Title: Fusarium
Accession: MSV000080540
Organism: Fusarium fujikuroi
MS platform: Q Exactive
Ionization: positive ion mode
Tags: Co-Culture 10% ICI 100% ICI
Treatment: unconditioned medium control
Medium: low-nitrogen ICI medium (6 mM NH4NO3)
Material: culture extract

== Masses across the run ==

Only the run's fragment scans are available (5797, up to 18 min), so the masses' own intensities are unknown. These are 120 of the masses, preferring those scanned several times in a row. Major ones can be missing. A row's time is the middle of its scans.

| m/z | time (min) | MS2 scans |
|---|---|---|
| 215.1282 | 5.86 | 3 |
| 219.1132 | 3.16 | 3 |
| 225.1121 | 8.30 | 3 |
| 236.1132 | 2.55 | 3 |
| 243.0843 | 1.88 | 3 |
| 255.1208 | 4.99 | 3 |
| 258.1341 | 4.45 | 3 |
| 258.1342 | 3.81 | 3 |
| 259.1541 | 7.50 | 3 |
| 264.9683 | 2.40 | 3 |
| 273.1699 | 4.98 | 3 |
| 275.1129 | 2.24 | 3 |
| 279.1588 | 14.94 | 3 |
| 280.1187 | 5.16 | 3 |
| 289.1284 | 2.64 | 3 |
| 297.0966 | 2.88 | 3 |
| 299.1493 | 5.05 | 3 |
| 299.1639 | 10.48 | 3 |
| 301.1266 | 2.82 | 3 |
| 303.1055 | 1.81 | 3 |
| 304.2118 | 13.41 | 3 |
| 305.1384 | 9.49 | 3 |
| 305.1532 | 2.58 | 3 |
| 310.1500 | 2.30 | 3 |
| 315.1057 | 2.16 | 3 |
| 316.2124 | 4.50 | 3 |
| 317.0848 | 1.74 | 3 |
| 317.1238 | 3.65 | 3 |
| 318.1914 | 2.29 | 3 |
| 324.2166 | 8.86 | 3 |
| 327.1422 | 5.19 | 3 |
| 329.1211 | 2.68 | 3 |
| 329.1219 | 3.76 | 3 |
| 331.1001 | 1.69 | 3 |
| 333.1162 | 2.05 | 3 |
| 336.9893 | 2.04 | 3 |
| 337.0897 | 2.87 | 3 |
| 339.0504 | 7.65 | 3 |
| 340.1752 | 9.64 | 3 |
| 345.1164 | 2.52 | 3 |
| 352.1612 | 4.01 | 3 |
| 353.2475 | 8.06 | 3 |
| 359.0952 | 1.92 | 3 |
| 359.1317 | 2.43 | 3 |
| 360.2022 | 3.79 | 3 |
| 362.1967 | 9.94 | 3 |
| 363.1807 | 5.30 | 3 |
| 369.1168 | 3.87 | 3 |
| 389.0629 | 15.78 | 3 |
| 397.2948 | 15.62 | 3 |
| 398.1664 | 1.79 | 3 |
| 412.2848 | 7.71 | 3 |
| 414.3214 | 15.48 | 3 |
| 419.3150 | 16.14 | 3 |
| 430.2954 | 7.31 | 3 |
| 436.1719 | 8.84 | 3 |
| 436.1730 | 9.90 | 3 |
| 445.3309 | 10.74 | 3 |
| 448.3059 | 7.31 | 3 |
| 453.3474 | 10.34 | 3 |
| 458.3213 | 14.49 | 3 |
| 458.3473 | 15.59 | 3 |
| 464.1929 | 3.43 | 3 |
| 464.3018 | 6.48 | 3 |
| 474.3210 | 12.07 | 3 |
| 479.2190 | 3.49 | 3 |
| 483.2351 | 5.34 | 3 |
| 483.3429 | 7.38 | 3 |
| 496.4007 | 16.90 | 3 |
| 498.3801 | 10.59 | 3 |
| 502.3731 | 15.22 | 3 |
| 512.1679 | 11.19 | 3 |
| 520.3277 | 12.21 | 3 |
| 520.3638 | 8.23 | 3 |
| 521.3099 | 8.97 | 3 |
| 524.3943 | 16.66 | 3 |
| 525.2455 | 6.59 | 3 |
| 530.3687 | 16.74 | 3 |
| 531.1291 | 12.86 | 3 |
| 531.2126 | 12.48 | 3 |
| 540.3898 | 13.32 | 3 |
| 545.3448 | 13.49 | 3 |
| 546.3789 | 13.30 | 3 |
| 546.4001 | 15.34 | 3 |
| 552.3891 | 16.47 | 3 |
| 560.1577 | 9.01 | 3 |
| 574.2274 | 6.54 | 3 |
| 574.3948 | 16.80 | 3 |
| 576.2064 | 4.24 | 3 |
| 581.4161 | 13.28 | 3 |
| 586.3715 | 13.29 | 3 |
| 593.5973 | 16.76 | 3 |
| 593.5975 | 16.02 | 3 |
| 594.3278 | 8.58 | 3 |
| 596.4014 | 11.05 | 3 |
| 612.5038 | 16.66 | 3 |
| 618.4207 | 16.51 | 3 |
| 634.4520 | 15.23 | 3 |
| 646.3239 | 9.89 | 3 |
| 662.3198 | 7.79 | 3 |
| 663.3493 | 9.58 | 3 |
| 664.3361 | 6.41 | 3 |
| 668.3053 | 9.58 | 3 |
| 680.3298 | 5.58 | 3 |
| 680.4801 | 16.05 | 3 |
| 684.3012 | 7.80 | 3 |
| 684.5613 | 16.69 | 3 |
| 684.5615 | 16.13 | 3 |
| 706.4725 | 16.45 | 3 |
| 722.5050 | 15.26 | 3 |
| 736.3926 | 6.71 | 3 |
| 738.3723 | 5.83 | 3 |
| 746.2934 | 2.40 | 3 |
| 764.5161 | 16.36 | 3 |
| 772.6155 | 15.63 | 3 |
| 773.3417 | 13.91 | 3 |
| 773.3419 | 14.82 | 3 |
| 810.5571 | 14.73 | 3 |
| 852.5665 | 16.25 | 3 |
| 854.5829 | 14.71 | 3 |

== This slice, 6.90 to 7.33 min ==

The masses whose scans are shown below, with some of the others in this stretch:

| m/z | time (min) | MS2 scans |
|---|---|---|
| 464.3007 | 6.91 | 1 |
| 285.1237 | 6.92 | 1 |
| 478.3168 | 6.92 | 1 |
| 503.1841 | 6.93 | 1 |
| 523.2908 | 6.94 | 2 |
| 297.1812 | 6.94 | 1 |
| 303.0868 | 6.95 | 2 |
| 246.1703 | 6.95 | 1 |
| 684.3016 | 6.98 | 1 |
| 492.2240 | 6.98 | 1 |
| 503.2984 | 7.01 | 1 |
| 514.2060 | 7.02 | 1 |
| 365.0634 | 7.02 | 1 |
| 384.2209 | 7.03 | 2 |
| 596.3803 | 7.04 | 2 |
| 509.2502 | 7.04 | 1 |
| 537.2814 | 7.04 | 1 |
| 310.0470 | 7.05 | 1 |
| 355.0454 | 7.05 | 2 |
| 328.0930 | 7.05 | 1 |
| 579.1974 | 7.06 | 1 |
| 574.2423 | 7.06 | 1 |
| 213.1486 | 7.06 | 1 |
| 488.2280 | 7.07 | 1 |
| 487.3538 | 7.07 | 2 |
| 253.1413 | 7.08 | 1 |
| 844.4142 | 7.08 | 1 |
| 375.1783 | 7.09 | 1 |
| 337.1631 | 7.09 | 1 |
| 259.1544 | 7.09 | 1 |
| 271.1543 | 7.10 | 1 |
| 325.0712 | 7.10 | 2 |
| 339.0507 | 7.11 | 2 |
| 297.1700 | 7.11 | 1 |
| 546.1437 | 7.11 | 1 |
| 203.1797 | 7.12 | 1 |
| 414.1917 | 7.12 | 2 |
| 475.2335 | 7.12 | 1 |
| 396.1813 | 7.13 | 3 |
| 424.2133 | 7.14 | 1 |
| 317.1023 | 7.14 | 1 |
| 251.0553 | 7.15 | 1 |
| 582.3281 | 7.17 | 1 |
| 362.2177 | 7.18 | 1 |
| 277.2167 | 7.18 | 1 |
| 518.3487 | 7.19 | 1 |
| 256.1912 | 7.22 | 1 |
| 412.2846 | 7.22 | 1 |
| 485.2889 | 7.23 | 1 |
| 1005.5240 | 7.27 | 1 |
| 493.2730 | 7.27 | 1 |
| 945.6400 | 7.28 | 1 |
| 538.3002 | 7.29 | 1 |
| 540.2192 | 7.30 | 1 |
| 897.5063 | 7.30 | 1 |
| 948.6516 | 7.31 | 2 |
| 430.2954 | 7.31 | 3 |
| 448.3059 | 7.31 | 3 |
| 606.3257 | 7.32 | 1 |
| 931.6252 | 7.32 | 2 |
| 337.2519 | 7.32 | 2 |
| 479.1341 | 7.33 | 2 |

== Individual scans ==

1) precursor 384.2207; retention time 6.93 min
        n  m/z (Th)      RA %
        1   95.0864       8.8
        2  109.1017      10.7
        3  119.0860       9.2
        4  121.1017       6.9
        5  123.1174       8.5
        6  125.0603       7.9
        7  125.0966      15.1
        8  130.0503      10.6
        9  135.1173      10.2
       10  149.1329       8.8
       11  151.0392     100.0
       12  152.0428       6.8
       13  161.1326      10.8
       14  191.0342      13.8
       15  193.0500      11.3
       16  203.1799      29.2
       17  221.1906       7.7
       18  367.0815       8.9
Tentative formulas, best first: C20H34NO4S+, score 0.65. Assuming C20H34NO4S+: assigned product ions: 221.1906 C15H25O+, 203.1799 C15H23+, 193.0500 C10H9O4+, 191.0342 C10H7O4+, 161.1326 C12H17+, 151.0392 C8H7O3+, 149.1329 C11H17+, 135.1173 C10H15+, 130.0503 C5H8NO3+, 125.0966 C8H13O+, 125.0603 C7H9O2+, 123.1174 C9H15+, 121.1017 C9H13+, 119.0860 C9H11+, 109.1017 C8H13+, 95.0864 C7H11+.

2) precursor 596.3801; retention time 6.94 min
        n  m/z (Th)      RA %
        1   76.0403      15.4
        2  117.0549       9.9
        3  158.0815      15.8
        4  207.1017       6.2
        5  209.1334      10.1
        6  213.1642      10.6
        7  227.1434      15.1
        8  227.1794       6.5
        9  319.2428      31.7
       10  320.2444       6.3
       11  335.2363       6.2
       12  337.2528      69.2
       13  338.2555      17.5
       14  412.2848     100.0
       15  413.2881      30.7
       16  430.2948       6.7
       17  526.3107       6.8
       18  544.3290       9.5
Small ions: 117.0549 C5H9O3+, 76.0403 C2H6NO2+.

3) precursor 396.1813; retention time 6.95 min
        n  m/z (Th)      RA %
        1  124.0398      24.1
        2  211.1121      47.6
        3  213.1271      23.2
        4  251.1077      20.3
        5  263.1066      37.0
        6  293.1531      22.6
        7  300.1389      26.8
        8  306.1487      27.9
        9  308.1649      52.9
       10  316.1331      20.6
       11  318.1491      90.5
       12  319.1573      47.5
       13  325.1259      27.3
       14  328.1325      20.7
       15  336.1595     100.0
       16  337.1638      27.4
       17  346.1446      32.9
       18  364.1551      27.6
Ion C23H26NO5+, likely [M+H]+ of C23H25NO5; structure open. Estimated probability 0.80.
Peaks: 364.1551 C22H22NO4+ (CH4O lost); 346.1446 C22H20NO3+; 336.1595 C21H22NO3+ (C2H4O2 lost); 328.1325 C22H18NO2+; 319.1573 C21H21NO2+•; 318.1491 C21H20NO2+ (C2H6O3 lost); 316.1331 C21H18NO2+; 308.1649 C20H22NO2+ (C3H4O3 lost); 306.1487 C20H20NO2+ (C3H6O3 lost); 300.1389 C21H18NO+; 293.1531 C20H21O2+; 263.1066 C18H15O2+; 251.1077 C17H15O2+; 213.1271 C15H17O+; 211.1121 C15H15O+; 124.0398 C6H6NO2+

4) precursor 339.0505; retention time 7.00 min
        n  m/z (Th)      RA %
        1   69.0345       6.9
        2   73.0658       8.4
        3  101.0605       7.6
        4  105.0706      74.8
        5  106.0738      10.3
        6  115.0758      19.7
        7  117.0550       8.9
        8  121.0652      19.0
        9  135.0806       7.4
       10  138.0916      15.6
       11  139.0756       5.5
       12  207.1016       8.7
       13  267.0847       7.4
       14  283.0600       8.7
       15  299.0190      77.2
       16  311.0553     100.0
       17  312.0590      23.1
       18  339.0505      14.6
Small ions: 117.0550 C5H9O3+, 105.0706 C8H9+, 101.0605 C5H9O2+, 73.0658 C4H9O+, 69.0345 C4H5O+. Tentative formulas, best first: C10H17N2O7P2+, score 0.09.

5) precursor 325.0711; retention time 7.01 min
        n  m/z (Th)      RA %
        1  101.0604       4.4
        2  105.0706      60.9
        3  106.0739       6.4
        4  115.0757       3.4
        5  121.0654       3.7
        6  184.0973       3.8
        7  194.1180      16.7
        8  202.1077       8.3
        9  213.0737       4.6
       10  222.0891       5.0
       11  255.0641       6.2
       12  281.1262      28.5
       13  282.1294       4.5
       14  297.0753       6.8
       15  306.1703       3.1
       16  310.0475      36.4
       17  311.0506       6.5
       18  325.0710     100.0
Small ions: 121.0654 C8H9O+, 105.0706 C8H9+, 101.0604 C5H9O2+.

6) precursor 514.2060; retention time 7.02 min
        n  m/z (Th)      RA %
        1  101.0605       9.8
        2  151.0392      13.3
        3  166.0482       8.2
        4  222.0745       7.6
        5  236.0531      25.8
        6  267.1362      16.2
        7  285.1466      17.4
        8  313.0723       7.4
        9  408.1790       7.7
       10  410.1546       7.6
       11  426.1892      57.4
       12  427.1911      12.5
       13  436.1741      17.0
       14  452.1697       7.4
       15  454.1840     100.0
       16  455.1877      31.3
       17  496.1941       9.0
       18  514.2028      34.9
Small ions: 101.0605 C5H9O2+.

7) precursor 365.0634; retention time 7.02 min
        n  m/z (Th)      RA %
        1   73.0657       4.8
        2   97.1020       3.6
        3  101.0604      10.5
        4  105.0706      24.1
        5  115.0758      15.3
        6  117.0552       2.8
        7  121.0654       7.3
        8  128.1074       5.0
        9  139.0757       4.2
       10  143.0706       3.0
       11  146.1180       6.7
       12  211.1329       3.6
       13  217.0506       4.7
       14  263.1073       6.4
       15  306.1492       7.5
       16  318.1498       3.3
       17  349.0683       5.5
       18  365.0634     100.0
Ion formula probably C18H14NaO7+. Another ion of the same compound would help confirm this.

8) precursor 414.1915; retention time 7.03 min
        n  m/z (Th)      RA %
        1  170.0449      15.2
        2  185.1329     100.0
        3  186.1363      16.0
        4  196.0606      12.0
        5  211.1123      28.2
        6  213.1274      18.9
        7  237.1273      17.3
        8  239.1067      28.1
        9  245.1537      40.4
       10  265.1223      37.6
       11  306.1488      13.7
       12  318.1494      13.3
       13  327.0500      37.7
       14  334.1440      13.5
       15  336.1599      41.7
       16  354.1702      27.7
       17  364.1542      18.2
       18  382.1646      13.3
Composition C23H28NO6+; not identified further. Estimated probability 1.00.
Peaks: 382.1646 C22H24NO5+ (CH4O lost); 364.1542 C22H22NO4+; 354.1702 C21H24NO4+ (C2H4O2 lost); 336.1599 C21H22NO3+ (C2H6O3 lost); 334.1440 C21H20NO3+; 318.1494 C21H20NO2+; 306.1488 C20H20NO2+; 265.1223 C18H17O2+; 245.1537 C16H21O2+; 239.1067 C16H15O2+; 237.1273 C17H17O+; 213.1274 C15H17O+; 211.1123 C15H15O+; 196.0606 C9H10NO4+; 185.1329 C14H17+; 170.0449 C7H8NO4+
Possible structures for C23H29NO7 [M+H-H2O]+ (probability): 0.10 Fusarin F, CC=C(C=C(C)C=C(C)C=CC=C(C)C(=O)C1(O)C(=O)NC2(CCO)OC21)C(=O)OC; 0.90 something else

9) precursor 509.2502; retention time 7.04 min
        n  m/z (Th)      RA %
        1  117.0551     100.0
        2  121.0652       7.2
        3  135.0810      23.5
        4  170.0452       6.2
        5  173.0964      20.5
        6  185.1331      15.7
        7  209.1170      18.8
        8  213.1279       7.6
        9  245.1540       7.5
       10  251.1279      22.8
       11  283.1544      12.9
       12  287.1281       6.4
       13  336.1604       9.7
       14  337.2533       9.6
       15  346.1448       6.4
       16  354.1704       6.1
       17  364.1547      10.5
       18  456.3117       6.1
Small ions: 117.0551 C5H9O3+. Tentative formulas, best first: C25H37N2O9+, score 0.10.

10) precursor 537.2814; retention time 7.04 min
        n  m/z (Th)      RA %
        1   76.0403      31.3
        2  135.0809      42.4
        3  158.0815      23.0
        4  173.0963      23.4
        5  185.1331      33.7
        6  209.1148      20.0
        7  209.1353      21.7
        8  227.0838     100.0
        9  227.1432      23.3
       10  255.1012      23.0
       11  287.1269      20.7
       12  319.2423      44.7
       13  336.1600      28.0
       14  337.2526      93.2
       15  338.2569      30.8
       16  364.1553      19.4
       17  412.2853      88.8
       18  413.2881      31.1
Small ions: 76.0403 C2H6NO2+.

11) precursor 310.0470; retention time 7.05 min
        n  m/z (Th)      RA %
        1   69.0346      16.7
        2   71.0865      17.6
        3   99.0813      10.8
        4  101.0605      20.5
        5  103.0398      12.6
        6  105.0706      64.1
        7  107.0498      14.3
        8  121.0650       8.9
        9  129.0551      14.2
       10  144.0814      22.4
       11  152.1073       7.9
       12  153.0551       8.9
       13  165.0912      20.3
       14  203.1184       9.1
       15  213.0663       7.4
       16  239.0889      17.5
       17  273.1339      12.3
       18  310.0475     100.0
Small ions: 144.0814 C10H10N+, 107.0498 C7H7O+, 105.0706 C8H9+, 103.0398 C4H7O3+, 101.0605 C5H9O2+, 99.0813 C6H11O+, 71.0865 C5H11+, 69.0346 C4H5O+. Tentative formulas, best first: C14H13ClNO5+, score 0.17.

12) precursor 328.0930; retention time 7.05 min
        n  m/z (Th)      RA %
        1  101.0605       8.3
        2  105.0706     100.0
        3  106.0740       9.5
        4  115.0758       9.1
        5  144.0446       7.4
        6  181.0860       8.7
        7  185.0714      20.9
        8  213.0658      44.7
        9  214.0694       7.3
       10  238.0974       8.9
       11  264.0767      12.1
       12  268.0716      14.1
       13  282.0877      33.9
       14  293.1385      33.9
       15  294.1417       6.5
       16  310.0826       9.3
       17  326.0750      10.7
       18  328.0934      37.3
Ion C16H14N3O5+, likely [M+H]+ of C16H13N3O5; structure open. Estimated probability 0.92.
Peaks: 328.0934 C16H14N3O5+ (precursor); 310.0826 C16H12N3O4+ (H2O lost); 282.0877 C15H12N3O3+ (CH2O2 lost); 268.0716 C14H10N3O3+ (C2H4O2 lost); 264.0767 C15H10N3O2+ (CH2O2 + H2O lost); 238.0974 C14H12N3O+ (C2H2O4 lost); 213.0658 C12H9N2O2+; 185.0714 C11H9N2O+; 144.0446 C9H6NO+; 105.0706 C8H9+

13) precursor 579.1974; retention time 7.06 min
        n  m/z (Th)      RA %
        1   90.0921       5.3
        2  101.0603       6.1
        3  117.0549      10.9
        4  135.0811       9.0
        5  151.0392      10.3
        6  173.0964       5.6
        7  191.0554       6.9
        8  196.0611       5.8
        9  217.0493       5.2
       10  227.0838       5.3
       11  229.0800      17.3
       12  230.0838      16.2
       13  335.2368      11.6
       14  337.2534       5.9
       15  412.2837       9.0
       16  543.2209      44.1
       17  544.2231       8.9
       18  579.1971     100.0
Ion C27H37ClNaO10+, likely [M+Na]+ of C27H37ClO10; structure open. Estimated probability 0.77.
Peaks: 579.1971 C27H37ClNaO10+ (precursor); 543.2209 C27H36NaO10+ (HCl lost); 229.0800 C15H14Cl+; 191.0554 C7H11O6+; 173.0964 C12H13O+; 151.0392 C8H7O3+; 135.0811 C9H11O+; 117.0549 C5H9O3+; 101.0603 C5H9O2+

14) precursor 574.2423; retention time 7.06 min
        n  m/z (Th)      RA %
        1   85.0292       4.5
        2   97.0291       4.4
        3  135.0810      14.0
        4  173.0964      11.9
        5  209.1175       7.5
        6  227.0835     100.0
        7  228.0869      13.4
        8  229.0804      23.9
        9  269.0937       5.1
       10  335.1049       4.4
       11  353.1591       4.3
Elutes with scan 13, and the two masses fit one molecule, C27H37ClO10, as [M+Na]+ there and [M+NH4]+ here. So this ion is probably C27H41ClNO10+.
Peaks: 353.1591 C18H25O7+; 335.1049 C18H20ClO4+; 269.0937 C14H18ClO3+; 227.0835 C12H16ClO2+; 209.1175 C12H17O3+; 173.0964 C12H13O+; 135.0810 C9H11O+; 97.0291 C5H5O2+; 85.0292 C4H5O2+

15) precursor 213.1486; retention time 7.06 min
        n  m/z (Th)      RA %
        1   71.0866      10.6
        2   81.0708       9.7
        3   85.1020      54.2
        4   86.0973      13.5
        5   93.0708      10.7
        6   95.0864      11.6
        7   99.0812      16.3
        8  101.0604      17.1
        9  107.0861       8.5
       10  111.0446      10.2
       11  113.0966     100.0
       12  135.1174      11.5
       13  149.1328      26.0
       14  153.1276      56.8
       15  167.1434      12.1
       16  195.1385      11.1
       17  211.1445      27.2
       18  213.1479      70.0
Level 4: C12H21O3+.
Peaks: 195.1385 C12H19O2+ (H2O lost); 167.1434 C11H19O+ (CH2O2 lost); 153.1276 C10H17O+ (C2H4O2 lost); 149.1328 C11H17+ (CH2O2 + H2O lost); 135.1174 C10H15+ (C2H6O3 lost); 113.0966 C7H13O+; 111.0446 C6H7O2+; 107.0861 C8H11+; 101.0604 C5H9O2+; 99.0812 C6H11O+; 95.0864 C7H11+; 93.0708 C7H9+; 85.1020 C6H13+; 81.0708 C6H9+; 71.0866 C5H11+

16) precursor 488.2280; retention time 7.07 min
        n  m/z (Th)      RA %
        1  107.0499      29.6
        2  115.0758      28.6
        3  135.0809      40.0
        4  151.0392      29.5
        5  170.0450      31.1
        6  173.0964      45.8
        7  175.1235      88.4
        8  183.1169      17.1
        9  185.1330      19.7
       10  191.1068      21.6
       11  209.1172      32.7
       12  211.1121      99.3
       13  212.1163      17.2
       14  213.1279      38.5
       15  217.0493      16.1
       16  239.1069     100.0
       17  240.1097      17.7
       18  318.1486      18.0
Small ions: 107.0499 C7H7O+.

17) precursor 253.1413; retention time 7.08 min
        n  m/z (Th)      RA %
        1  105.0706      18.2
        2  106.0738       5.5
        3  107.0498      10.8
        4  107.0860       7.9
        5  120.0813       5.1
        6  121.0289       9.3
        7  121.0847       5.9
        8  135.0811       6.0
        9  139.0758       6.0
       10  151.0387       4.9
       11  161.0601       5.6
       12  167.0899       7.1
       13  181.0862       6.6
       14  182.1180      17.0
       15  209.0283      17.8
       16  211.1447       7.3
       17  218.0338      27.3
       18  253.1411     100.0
Small ions: 120.0813 C8H10N+. Commonly read as 120.0813 (phenylalanine immonium), though other structures fit.

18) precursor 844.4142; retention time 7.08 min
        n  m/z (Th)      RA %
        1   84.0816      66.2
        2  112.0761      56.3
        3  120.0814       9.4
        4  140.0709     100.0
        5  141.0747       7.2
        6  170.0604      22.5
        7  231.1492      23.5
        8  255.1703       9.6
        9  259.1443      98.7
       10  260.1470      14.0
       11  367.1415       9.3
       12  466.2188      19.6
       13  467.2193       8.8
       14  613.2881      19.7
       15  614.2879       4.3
Small ions: 120.0814 C8H10N+, 84.0816 C5H10N+. Commonly read as 84.0816 (lysine or pipecolate immonium), though other structures fit.

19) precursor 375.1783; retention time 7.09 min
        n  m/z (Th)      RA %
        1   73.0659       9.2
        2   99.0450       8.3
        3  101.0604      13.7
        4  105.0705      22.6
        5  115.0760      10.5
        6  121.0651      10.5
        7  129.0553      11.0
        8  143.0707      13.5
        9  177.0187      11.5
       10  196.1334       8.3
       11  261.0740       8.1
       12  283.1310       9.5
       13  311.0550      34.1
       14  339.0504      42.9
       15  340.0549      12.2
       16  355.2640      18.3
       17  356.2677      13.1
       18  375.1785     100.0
Small ions: 129.0553 C6H9O3+, 115.0760 C6H11O2+, 105.0705 C8H9+, 101.0604 C5H9O2+, 99.0450 C5H7O2+, 73.0659 C4H9O+.

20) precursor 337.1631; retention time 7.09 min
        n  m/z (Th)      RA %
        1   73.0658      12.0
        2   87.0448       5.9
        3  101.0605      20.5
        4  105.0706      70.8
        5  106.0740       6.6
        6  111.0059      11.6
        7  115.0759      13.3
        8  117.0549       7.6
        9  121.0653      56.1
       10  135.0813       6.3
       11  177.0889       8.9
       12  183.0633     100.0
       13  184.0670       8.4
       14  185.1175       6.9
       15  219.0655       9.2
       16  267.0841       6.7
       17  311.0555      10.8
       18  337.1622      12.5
Ion formula probably C18H25O6+. This spectrum alone may not be enough to confirm it. Estimated probability 0.56.
Peaks: 337.1622 C18H25O6+ (precursor); 219.0655 C12H11O4+; 185.1175 C10H17O3+; 135.0813 C9H11O+; 121.0653 C8H9O+; 117.0549 C5H9O3+; 115.0759 C6H11O2+; 105.0706 C8H9+; 101.0605 C5H9O2+; 87.0448 C4H7O2+; 73.0658 C4H9O+

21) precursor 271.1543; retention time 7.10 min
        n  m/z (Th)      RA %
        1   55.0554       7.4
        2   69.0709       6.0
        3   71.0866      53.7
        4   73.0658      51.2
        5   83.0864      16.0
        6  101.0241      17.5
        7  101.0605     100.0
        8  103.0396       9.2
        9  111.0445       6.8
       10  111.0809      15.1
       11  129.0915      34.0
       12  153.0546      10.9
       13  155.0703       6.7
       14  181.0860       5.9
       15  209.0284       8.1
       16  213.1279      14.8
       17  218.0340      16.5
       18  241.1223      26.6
Ion formula probably C14H23O5+. Estimated probability 0.75.
Peaks: 181.0860 C10H13O3+ (C4H10O2 lost); 155.0703 C8H11O3+; 153.0546 C8H9O3+; 129.0915 C7H13O2+; 111.0809 C7H11O+; 111.0445 C6H7O2+; 103.0396 C4H7O3+; 101.0605 C5H9O2+; 101.0241 C4H5O3+; 83.0864 C6H11+; 73.0658 C4H9O+; 71.0866 C5H11+; 69.0709 C5H9+; 55.0554 C4H7+

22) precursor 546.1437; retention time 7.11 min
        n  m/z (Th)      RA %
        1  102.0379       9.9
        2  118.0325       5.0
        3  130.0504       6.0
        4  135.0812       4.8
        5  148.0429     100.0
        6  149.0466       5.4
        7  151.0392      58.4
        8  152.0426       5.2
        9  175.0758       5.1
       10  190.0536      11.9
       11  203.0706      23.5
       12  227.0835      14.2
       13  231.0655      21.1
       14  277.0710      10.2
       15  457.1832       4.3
Ion formula probably C26H28NO10S+. Estimated probability 0.61.
Peaks: 277.0710 C14H13O6+; 231.0655 C13H11O4+; 203.0706 C12H11O3+; 190.0536 C7H12NO3S+; 175.0758 C11H11O2+; 151.0392 C8H7O3+; 148.0429 C5H10NO2S+; 135.0812 C9H11O+; 130.0504 C5H8NO3+; 118.0325 C4H8NOS+; 102.0379 C4H8NS+

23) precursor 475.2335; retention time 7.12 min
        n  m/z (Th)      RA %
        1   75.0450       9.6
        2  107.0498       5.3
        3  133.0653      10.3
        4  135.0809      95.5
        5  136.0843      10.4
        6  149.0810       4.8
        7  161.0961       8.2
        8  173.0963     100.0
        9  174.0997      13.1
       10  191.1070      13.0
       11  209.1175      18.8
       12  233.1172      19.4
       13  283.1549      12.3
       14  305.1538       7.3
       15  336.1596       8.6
Small ions: 107.0498 C7H7O+, 75.0450 C3H7O2+.

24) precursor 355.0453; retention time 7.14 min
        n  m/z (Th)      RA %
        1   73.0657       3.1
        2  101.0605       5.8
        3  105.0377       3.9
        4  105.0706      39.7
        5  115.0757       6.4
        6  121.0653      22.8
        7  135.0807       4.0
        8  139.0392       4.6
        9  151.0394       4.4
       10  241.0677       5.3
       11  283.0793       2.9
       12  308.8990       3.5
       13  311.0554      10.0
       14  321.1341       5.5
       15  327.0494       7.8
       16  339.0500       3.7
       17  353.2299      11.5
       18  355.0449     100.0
Losses from the precursor: CO2 to 311.0554. Tentative formulas, best first: C18H11O8+, score 0.58; C19H15O3S2+, score 0.41. Assuming C18H11O8+: fragments: 327.0494 C17H11O7+, 311.0554 C17H11O6+.

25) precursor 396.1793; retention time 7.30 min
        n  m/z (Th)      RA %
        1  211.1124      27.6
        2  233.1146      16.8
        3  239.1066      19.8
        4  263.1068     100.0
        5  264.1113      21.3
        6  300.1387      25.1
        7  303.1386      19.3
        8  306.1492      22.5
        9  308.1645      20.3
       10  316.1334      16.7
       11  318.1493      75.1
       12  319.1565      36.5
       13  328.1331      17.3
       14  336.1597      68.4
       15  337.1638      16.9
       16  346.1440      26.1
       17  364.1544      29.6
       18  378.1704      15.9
Ion C23H26NO5+, likely [M+H]+ of C23H25NO5; structure open. Estimated probability 0.80.
Peaks: 378.1704 C23H24NO4+ (H2O lost); 364.1544 C22H22NO4+ (CH4O lost); 346.1440 C22H20NO3+; 336.1597 C21H22NO3+ (C2H4O2 lost); 328.1331 C22H18NO2+; 319.1565 C18H23O5+ (C5H3N lost); 318.1493 C21H20NO2+ (C2H6O3 lost); 316.1334 C21H18NO2+; 308.1645 C20H22NO2+ (C3H4O3 lost); 306.1492 C20H20NO2+ (C3H6O3 lost); 303.1386 C21H19O2+ (C2H7NO3 lost); 300.1387 C21H18NO+; 263.1068 C18H15O2+; 239.1066 C16H15O2+; 211.1124 C15H15O+

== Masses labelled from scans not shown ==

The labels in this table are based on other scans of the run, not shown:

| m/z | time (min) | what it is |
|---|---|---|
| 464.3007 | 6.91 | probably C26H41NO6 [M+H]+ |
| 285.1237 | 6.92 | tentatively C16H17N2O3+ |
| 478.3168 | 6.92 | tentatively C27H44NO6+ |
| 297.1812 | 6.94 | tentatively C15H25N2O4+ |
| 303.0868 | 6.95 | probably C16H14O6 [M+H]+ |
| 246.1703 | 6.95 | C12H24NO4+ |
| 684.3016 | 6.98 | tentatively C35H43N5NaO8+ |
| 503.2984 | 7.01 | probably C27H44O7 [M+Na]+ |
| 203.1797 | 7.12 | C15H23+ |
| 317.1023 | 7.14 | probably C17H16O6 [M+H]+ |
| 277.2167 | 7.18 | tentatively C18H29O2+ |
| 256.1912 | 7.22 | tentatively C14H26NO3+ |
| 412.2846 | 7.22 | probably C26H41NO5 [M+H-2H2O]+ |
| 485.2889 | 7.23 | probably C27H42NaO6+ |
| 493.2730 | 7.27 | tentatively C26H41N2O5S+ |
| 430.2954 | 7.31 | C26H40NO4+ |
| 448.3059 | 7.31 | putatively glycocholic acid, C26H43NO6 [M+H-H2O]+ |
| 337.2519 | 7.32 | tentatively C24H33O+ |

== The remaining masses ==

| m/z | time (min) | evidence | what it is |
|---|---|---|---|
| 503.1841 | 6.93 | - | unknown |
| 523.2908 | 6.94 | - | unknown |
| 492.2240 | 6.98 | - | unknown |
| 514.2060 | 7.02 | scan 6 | unknown |
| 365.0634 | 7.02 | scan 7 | tentatively C18H14NaO7+ |
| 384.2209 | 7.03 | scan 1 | unknown |
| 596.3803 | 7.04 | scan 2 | unknown |
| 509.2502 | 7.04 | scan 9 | unknown |
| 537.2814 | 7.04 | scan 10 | unknown |
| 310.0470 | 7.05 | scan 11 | unknown |
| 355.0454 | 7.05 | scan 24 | unknown |
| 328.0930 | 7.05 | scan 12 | probably C16H13N3O5 [M+H]+ |
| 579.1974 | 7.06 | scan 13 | probably C27H37ClO10 [M+Na]+ |
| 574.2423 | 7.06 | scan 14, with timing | probably [M+NH4]+ of the molecule that gives 579.1974 (C27H37ClO10) |
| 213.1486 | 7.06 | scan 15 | C12H21O3+ |
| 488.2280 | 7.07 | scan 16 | unknown |
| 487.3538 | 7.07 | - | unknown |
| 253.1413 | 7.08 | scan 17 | unknown |
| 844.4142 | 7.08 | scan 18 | unknown |
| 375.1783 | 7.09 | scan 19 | unknown |
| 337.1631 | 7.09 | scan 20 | tentatively C18H25O6+ |
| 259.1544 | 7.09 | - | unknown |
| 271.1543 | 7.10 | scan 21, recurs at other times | tentatively C14H23O5+ (perhaps background, or a peak's tail) |
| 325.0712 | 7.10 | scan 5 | unknown |
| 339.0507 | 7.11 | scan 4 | unknown |
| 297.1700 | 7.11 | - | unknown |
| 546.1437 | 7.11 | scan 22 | tentatively C26H28NO10S+ |
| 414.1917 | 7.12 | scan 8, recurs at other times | C23H28NO6+ (perhaps background, or a peak's tail) |
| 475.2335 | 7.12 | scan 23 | unknown |
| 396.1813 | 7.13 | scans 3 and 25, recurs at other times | probably C23H25NO5 [M+H]+ (perhaps background, or a peak's tail) |
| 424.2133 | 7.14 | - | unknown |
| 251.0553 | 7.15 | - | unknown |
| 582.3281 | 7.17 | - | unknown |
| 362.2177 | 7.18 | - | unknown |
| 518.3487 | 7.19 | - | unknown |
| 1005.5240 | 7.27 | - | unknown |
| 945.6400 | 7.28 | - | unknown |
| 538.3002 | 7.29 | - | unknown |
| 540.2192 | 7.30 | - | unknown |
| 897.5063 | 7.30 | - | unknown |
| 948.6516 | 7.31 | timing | probably [2M+NH4]+ of the molecule that gives 448.3059 (putatively glycocholic acid) |
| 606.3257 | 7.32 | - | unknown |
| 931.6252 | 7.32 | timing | probably [2M+H]+ of the molecule that gives 448.3059 (putatively glycocholic acid) |
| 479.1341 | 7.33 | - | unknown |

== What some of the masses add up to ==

- At 7.06 min, 2 masses probably come from one molecule, C27H37ClO10: 579.1974 [M+Na]+ and 574.2423 [M+NH4]+.
- At 7.31 min, 3 masses probably come from one molecule, putatively glycocholic acid (C26H43NO6): 448.3059 [M+H-H2O]+, 931.6252 [2M+H]+ and 948.6516 [2M+NH4]+.